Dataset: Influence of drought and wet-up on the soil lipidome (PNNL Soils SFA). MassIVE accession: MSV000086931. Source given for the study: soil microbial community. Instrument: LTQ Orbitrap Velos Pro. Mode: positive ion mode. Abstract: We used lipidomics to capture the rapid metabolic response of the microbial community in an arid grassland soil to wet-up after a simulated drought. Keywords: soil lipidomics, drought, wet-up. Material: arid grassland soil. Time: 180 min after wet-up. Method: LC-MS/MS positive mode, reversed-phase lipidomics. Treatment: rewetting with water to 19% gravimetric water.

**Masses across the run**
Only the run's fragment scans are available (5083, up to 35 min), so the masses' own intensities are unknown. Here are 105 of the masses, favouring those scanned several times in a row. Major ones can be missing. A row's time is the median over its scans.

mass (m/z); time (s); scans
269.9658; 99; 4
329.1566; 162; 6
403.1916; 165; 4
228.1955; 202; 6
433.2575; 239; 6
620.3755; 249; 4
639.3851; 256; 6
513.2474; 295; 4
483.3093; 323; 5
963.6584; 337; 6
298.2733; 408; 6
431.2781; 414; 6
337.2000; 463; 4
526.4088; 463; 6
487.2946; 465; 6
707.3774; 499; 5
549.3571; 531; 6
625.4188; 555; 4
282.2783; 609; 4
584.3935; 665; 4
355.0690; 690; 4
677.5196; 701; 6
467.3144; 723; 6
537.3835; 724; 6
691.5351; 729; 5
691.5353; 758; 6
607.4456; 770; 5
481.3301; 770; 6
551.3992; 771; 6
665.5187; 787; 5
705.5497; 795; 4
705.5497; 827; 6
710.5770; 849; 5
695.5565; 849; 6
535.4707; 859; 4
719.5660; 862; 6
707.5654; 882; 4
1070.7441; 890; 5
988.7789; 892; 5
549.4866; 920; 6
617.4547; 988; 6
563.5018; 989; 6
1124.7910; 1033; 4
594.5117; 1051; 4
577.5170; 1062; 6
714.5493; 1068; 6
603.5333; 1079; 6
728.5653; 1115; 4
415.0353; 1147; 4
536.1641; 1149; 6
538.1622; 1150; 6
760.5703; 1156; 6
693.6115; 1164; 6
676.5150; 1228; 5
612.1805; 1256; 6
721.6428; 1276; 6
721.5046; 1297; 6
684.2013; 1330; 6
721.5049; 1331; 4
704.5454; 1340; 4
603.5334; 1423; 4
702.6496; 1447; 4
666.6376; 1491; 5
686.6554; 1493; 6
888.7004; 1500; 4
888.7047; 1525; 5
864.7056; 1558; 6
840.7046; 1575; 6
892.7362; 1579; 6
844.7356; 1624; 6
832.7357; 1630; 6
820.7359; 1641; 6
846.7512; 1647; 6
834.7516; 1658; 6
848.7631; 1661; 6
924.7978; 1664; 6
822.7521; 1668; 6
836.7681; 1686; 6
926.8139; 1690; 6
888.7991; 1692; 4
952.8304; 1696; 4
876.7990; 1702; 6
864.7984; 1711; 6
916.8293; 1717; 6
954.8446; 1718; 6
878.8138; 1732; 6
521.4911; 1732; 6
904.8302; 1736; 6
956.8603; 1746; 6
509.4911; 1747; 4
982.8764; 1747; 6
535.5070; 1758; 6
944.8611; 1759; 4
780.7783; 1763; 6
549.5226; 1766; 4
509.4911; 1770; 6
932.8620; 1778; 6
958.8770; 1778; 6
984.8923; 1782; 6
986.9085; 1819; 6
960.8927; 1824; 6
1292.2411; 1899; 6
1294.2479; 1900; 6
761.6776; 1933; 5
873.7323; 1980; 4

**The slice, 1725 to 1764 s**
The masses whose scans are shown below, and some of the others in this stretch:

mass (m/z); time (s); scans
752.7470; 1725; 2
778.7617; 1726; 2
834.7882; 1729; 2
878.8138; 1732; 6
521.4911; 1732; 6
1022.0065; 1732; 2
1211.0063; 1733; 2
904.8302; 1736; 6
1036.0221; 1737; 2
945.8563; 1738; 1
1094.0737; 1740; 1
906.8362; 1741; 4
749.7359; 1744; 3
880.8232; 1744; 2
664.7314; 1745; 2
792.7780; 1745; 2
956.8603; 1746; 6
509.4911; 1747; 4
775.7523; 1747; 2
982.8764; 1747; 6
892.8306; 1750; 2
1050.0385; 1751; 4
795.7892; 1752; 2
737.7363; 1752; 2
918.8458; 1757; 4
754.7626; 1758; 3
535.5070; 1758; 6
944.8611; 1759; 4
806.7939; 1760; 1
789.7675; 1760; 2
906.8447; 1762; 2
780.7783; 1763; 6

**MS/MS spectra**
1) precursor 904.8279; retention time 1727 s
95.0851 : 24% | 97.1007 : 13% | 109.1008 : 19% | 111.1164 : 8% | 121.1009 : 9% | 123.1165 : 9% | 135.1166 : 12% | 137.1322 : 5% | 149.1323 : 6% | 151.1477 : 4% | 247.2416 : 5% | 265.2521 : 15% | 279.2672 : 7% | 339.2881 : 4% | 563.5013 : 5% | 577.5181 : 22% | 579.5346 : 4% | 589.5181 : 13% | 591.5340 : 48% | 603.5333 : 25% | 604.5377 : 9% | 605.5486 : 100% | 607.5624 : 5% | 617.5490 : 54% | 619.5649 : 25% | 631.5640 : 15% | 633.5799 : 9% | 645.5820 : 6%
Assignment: Level 3: TG 54:2 | C57H106O6 | [M+NH4]+.
Fragment ions: m/z 95.0851 C7H11+; m/z 97.1007 C7H13+; m/z 109.1008 C8H13+; m/z 111.1164 C8H15+; m/z 121.1009 C9H13+; m/z 123.1165 C9H15+; m/z 135.1166 C10H15+; m/z 137.1322 C10H17+; m/z 149.1323 C11H17+; m/z 151.1477 C11H19+; m/z 247.2416 C18H31+; m/z 265.2521 C18H33O+; m/z 279.2672 C19H35O+; m/z 339.2881 C21H39O3+; m/z 563.5013 C36H67O4+; m/z 577.5181 C37H69O4+; m/z 579.5346 C37H71O4+; m/z 589.5181 C38H69O4+; m/z 591.5340 C38H71O4+; m/z 603.5333 C39H71O4+; m/z 605.5486 C39H73O4+; m/z 607.5624 C39H75O4+; m/z 617.5490 C40H73O4+; m/z 619.5649 C40H75O4+; m/z 631.5640 C41H75O4+; m/z 633.5799 C41H77O4+; m/z 645.5820 C42H77O4+

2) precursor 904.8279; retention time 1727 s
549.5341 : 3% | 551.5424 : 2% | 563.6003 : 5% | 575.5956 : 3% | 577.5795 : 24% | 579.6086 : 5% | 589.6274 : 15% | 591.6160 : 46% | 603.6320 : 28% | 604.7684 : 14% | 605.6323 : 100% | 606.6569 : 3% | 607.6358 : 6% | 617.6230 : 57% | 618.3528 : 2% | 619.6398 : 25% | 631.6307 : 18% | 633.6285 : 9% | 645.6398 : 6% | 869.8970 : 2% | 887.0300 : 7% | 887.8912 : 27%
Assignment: Best ion formula, uncertain: C57H110NO6+.

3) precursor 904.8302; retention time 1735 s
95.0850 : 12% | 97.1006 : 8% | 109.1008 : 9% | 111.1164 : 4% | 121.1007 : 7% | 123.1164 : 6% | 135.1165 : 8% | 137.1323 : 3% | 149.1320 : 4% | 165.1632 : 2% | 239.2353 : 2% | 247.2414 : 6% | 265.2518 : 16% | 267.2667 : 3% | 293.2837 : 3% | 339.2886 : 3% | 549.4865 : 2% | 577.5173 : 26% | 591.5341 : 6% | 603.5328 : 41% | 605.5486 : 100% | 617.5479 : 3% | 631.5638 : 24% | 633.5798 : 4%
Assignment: [M+NH4]+ of TG 54:2, C57H106O6 (rule-based lipid annotation).
Fragment ions: m/z 95.0850 C7H11+; m/z 97.1006 C7H13+; m/z 109.1008 C8H13+; m/z 111.1164 C8H15+; m/z 121.1007 C9H13+; m/z 123.1164 C9H15+; m/z 135.1165 C10H15+; m/z 247.2414 C18H31+; m/z 265.2518 C18H33O+; m/z 577.5173 C37H69O4+; m/z 591.5341 C38H71O4+; m/z 603.5328 C39H71O4+; m/z 605.5486 C39H73O4+; m/z 631.5638 C41H75O4+; m/z 633.5798 C41H77O4+

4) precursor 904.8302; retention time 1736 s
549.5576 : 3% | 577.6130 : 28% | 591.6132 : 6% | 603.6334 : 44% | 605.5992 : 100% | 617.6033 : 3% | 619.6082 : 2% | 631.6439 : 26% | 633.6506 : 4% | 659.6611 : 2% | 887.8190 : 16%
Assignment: Best ion formula, uncertain: C57H110NO6+.

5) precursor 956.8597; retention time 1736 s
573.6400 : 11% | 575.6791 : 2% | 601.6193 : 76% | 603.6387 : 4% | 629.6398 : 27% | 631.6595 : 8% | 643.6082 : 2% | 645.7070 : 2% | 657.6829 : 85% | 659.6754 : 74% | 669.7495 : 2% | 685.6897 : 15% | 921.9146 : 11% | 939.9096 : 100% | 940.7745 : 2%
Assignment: Best ion formula, uncertain: C61H114NO6+.

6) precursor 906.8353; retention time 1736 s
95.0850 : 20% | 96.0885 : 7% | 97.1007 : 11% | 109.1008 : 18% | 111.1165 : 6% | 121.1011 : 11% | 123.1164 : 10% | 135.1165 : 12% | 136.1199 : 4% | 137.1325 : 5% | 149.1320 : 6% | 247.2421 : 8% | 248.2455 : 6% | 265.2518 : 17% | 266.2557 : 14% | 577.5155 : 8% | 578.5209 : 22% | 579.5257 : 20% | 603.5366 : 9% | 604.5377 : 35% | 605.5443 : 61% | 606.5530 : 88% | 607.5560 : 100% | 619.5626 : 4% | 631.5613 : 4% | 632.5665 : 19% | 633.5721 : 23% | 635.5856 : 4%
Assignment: Best ion formula, uncertain: C57H110NO6+. The selected precursor is its M+2 isotope peak.

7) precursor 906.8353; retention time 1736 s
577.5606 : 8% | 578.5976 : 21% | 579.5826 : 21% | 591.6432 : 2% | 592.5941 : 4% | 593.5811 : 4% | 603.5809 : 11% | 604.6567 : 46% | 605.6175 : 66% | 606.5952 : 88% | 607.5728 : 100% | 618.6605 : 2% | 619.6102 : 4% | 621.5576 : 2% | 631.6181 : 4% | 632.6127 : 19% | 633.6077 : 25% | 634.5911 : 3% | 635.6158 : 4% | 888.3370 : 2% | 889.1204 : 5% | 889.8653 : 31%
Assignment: Best ion formula, uncertain: C57H110NO6+. The selected precursor is its M+2 isotope peak.

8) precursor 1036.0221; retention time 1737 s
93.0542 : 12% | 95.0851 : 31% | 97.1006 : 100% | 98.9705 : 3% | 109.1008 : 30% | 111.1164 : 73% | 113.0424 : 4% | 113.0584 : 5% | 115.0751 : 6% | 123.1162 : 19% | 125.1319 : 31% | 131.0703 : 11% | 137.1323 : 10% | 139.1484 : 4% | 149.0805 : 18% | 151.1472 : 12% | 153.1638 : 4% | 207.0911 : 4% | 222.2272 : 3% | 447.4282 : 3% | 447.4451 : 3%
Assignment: Low-mass fragments fit 151.1472 C11H19+, 137.1323 C10H17+, 131.0703 C6H11O3+, 125.1319 C9H17+, 123.1162 C9H15+, 115.0751 C6H11O2+, 111.1164 C8H15+, 109.1008 C8H13+, 97.1006 C7H13+, 95.0851 C7H11+, 93.0542 C3H9O3+. No confident formula. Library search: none.

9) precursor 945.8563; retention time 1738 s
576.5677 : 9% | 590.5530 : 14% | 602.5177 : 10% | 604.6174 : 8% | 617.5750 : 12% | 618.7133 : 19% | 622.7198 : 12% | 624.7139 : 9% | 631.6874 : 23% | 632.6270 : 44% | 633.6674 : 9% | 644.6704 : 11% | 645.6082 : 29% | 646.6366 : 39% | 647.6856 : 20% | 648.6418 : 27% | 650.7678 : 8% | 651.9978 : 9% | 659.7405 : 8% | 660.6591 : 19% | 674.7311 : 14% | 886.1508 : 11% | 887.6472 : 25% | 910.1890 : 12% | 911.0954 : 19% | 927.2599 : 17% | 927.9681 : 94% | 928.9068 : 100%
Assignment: Best ion formula, uncertain: C59H113N2O6+. This ion alone may not settle the call.

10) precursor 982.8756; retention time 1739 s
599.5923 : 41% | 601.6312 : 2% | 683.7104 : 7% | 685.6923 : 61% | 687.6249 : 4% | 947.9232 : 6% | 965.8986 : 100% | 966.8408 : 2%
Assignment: Best ion formula, uncertain: C63H116NO6+.

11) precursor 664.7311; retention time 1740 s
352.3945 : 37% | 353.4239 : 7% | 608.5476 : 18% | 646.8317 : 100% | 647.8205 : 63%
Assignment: Reads as inorganic or metal-containing ion. This scan alone may not settle the call. Estimated probability 0.78.

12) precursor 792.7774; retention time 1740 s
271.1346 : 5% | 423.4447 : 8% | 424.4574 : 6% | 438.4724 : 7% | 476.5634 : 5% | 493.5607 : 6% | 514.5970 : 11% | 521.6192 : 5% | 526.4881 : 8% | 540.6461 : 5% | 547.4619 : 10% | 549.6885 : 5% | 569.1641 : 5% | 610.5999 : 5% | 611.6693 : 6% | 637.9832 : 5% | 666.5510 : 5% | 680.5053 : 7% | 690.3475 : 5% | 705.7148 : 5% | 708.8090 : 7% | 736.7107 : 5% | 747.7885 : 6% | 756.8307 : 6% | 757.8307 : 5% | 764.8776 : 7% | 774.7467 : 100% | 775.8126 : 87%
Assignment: Best ion formula, uncertain: C51H102NO4+.

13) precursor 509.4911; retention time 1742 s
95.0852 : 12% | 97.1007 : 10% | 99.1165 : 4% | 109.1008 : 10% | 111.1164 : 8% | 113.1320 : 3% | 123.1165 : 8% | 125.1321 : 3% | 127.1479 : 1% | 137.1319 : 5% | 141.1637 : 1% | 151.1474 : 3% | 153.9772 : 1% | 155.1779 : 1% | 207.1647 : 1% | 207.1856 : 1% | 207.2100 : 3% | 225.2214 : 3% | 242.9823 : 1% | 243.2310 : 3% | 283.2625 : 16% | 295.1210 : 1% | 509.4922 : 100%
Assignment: Best ion formula, uncertain: C33H65O3+. Estimated probability 0.66.
Fragment ions: m/z 95.0852 C7H11+; m/z 97.1007 C7H13+; m/z 99.1165 C7H15+; m/z 109.1008 C8H13+; m/z 111.1164 C8H15+; m/z 113.1320 C8H17+; m/z 123.1165 C9H15+; m/z 125.1321 C9H17+; m/z 127.1479 C9H19+; m/z 137.1319 C10H17+; m/z 141.1637 C10H21+; m/z 151.1474 C11H19+; m/z 207.2100 C15H27+; m/z 225.2214 C15H29O+; m/z 243.2310 C15H31O2+; m/z 283.2625 C18H35O2+; m/z 509.4922 precursor

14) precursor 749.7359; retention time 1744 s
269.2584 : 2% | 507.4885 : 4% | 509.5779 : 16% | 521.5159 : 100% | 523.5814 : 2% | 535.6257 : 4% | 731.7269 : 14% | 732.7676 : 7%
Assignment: Best ion formula, uncertain: C49H97O4+. This scan alone may not settle the call. Much of the strong signal is not assigned to this ion.

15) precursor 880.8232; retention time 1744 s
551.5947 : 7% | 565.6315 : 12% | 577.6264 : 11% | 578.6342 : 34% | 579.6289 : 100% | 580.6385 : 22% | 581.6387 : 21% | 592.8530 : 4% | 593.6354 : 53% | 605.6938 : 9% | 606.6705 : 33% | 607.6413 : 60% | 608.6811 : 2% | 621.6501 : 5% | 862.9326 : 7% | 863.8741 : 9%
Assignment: Best ion formula, uncertain: C55H108NO6+. The selected precursor is its M+2 isotope peak.

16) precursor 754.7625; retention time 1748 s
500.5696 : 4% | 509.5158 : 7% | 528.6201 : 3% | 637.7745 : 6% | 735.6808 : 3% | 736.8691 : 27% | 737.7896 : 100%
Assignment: Best ion formula, uncertain: C48H100NO4+. This scan alone may not settle the call.

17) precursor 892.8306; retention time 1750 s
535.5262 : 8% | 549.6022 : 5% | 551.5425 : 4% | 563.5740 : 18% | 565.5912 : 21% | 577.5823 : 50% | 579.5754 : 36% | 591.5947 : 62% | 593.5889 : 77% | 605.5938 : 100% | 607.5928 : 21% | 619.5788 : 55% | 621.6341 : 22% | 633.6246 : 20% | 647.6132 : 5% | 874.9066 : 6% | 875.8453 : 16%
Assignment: Best ion formula, uncertain: C56H110NO6+. This scan alone may not settle the call.

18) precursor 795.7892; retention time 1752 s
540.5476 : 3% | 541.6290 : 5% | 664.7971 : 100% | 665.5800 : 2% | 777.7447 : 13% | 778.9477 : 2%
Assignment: Best ion formula, uncertain: C50H103N2O4+. This ion alone may not settle the call. Much of the strong signal is not assigned to this ion.

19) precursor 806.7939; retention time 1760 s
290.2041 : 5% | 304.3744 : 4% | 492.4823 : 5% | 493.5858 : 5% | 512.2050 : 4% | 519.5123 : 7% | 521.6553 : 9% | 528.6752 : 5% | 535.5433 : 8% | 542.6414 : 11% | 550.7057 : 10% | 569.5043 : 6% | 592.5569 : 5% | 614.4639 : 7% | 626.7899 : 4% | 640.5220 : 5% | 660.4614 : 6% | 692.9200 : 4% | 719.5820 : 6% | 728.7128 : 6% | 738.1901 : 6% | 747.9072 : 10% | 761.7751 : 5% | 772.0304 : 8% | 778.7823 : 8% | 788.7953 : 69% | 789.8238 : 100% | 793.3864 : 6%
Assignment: Best ion formula, uncertain: C52H104NO4+.

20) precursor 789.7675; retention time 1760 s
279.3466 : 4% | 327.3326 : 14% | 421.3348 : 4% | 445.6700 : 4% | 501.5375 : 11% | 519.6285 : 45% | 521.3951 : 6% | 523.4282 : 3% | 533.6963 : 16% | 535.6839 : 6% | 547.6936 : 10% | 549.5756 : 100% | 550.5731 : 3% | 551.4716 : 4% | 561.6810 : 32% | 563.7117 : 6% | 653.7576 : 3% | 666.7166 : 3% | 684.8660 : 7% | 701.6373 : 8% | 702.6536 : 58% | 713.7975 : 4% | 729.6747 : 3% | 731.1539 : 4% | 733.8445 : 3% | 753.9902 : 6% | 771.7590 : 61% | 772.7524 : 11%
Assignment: Best ion formula, uncertain: C52H101O4+. This ion alone may not settle the call.

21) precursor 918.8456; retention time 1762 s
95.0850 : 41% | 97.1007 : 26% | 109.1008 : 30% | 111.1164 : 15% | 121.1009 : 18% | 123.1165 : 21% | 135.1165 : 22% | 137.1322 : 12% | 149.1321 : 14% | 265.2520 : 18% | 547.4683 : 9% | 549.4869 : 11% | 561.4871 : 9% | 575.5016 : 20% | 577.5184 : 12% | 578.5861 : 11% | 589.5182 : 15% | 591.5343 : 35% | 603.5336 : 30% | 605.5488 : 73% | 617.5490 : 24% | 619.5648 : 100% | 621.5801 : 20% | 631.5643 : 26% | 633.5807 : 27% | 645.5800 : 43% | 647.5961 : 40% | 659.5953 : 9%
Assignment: triacylglycerol; TG 55:2; C58H108O6; [M+NH4]+. Only the total of carbons and double bonds is known.
Fragment ions: m/z 95.0850 C7H11+; m/z 97.1007 C7H13+; m/z 109.1008 C8H13+; m/z 111.1164 C8H15+; m/z 121.1009 C9H13+; m/z 123.1165 C9H15+; m/z 135.1165 C10H15+; m/z 137.1322 C10H17+; m/z 149.1321 C11H17+; m/z 265.2520 C18H33O+; m/z 547.4683 C35H63O4+; m/z 549.4869 C35H65O4+; m/z 561.4871 C36H65O4+; m/z 575.5016 C37H67O4+; m/z 577.5184 C37H69O4+; m/z 578.5861 C38H76NO2+; m/z 589.5182 C38H69O4+; m/z 591.5343 C38H71O4+; m/z 603.5336 C39H71O4+; m/z 605.5488 C39H73O4+; m/z 617.5490 C40H73O4+; m/z 619.5648 C40H75O4+; m/z 621.5801 C40H77O4+; m/z 631.5643 C41H75O4+; m/z 633.5807 C41H77O4+; m/z 645.5800 C42H77O4+; m/z 647.5961 C42H79O4+; m/z 659.5953 C43H79O4+

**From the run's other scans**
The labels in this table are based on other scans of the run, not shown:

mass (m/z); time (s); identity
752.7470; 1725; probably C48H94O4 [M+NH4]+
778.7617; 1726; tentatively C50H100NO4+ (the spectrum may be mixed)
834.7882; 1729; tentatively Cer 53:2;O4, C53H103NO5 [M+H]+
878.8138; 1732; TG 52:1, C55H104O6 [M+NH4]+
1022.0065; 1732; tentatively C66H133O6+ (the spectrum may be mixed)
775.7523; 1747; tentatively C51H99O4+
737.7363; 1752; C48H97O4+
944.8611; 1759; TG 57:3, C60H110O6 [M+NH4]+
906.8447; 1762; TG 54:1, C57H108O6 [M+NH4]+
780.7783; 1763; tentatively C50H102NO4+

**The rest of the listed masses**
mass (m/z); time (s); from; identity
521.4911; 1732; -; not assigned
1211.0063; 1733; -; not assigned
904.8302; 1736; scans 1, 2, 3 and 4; TG 54:2, C57H106O6 [M+NH4]+
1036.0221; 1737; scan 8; not assigned
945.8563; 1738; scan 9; tentatively C59H113N2O6+
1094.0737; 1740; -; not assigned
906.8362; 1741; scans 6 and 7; perhaps an isotope peak of C57H110NO6+
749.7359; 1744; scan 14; tentatively C49H97O4+ (the spectrum may be mixed)
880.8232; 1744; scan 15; perhaps an isotope peak of C55H108NO6+
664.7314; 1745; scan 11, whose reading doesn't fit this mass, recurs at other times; not assigned (perhaps background, or a peak's tail)
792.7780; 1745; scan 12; tentatively C51H102NO4+
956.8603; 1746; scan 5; tentatively C61H114NO6+
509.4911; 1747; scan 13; tentatively C33H65O3+
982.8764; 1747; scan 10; tentatively C63H116NO6+
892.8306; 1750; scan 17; tentatively C56H110NO6+
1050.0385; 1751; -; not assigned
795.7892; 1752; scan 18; tentatively C50H103N2O4+ (the spectrum may be mixed)
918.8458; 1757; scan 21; TG 55:2, C58H108O6 [M+NH4]+
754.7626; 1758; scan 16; tentatively C48H100NO4+
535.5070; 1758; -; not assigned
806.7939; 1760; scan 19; tentatively C52H104NO4+
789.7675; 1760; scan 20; tentatively C52H101O4+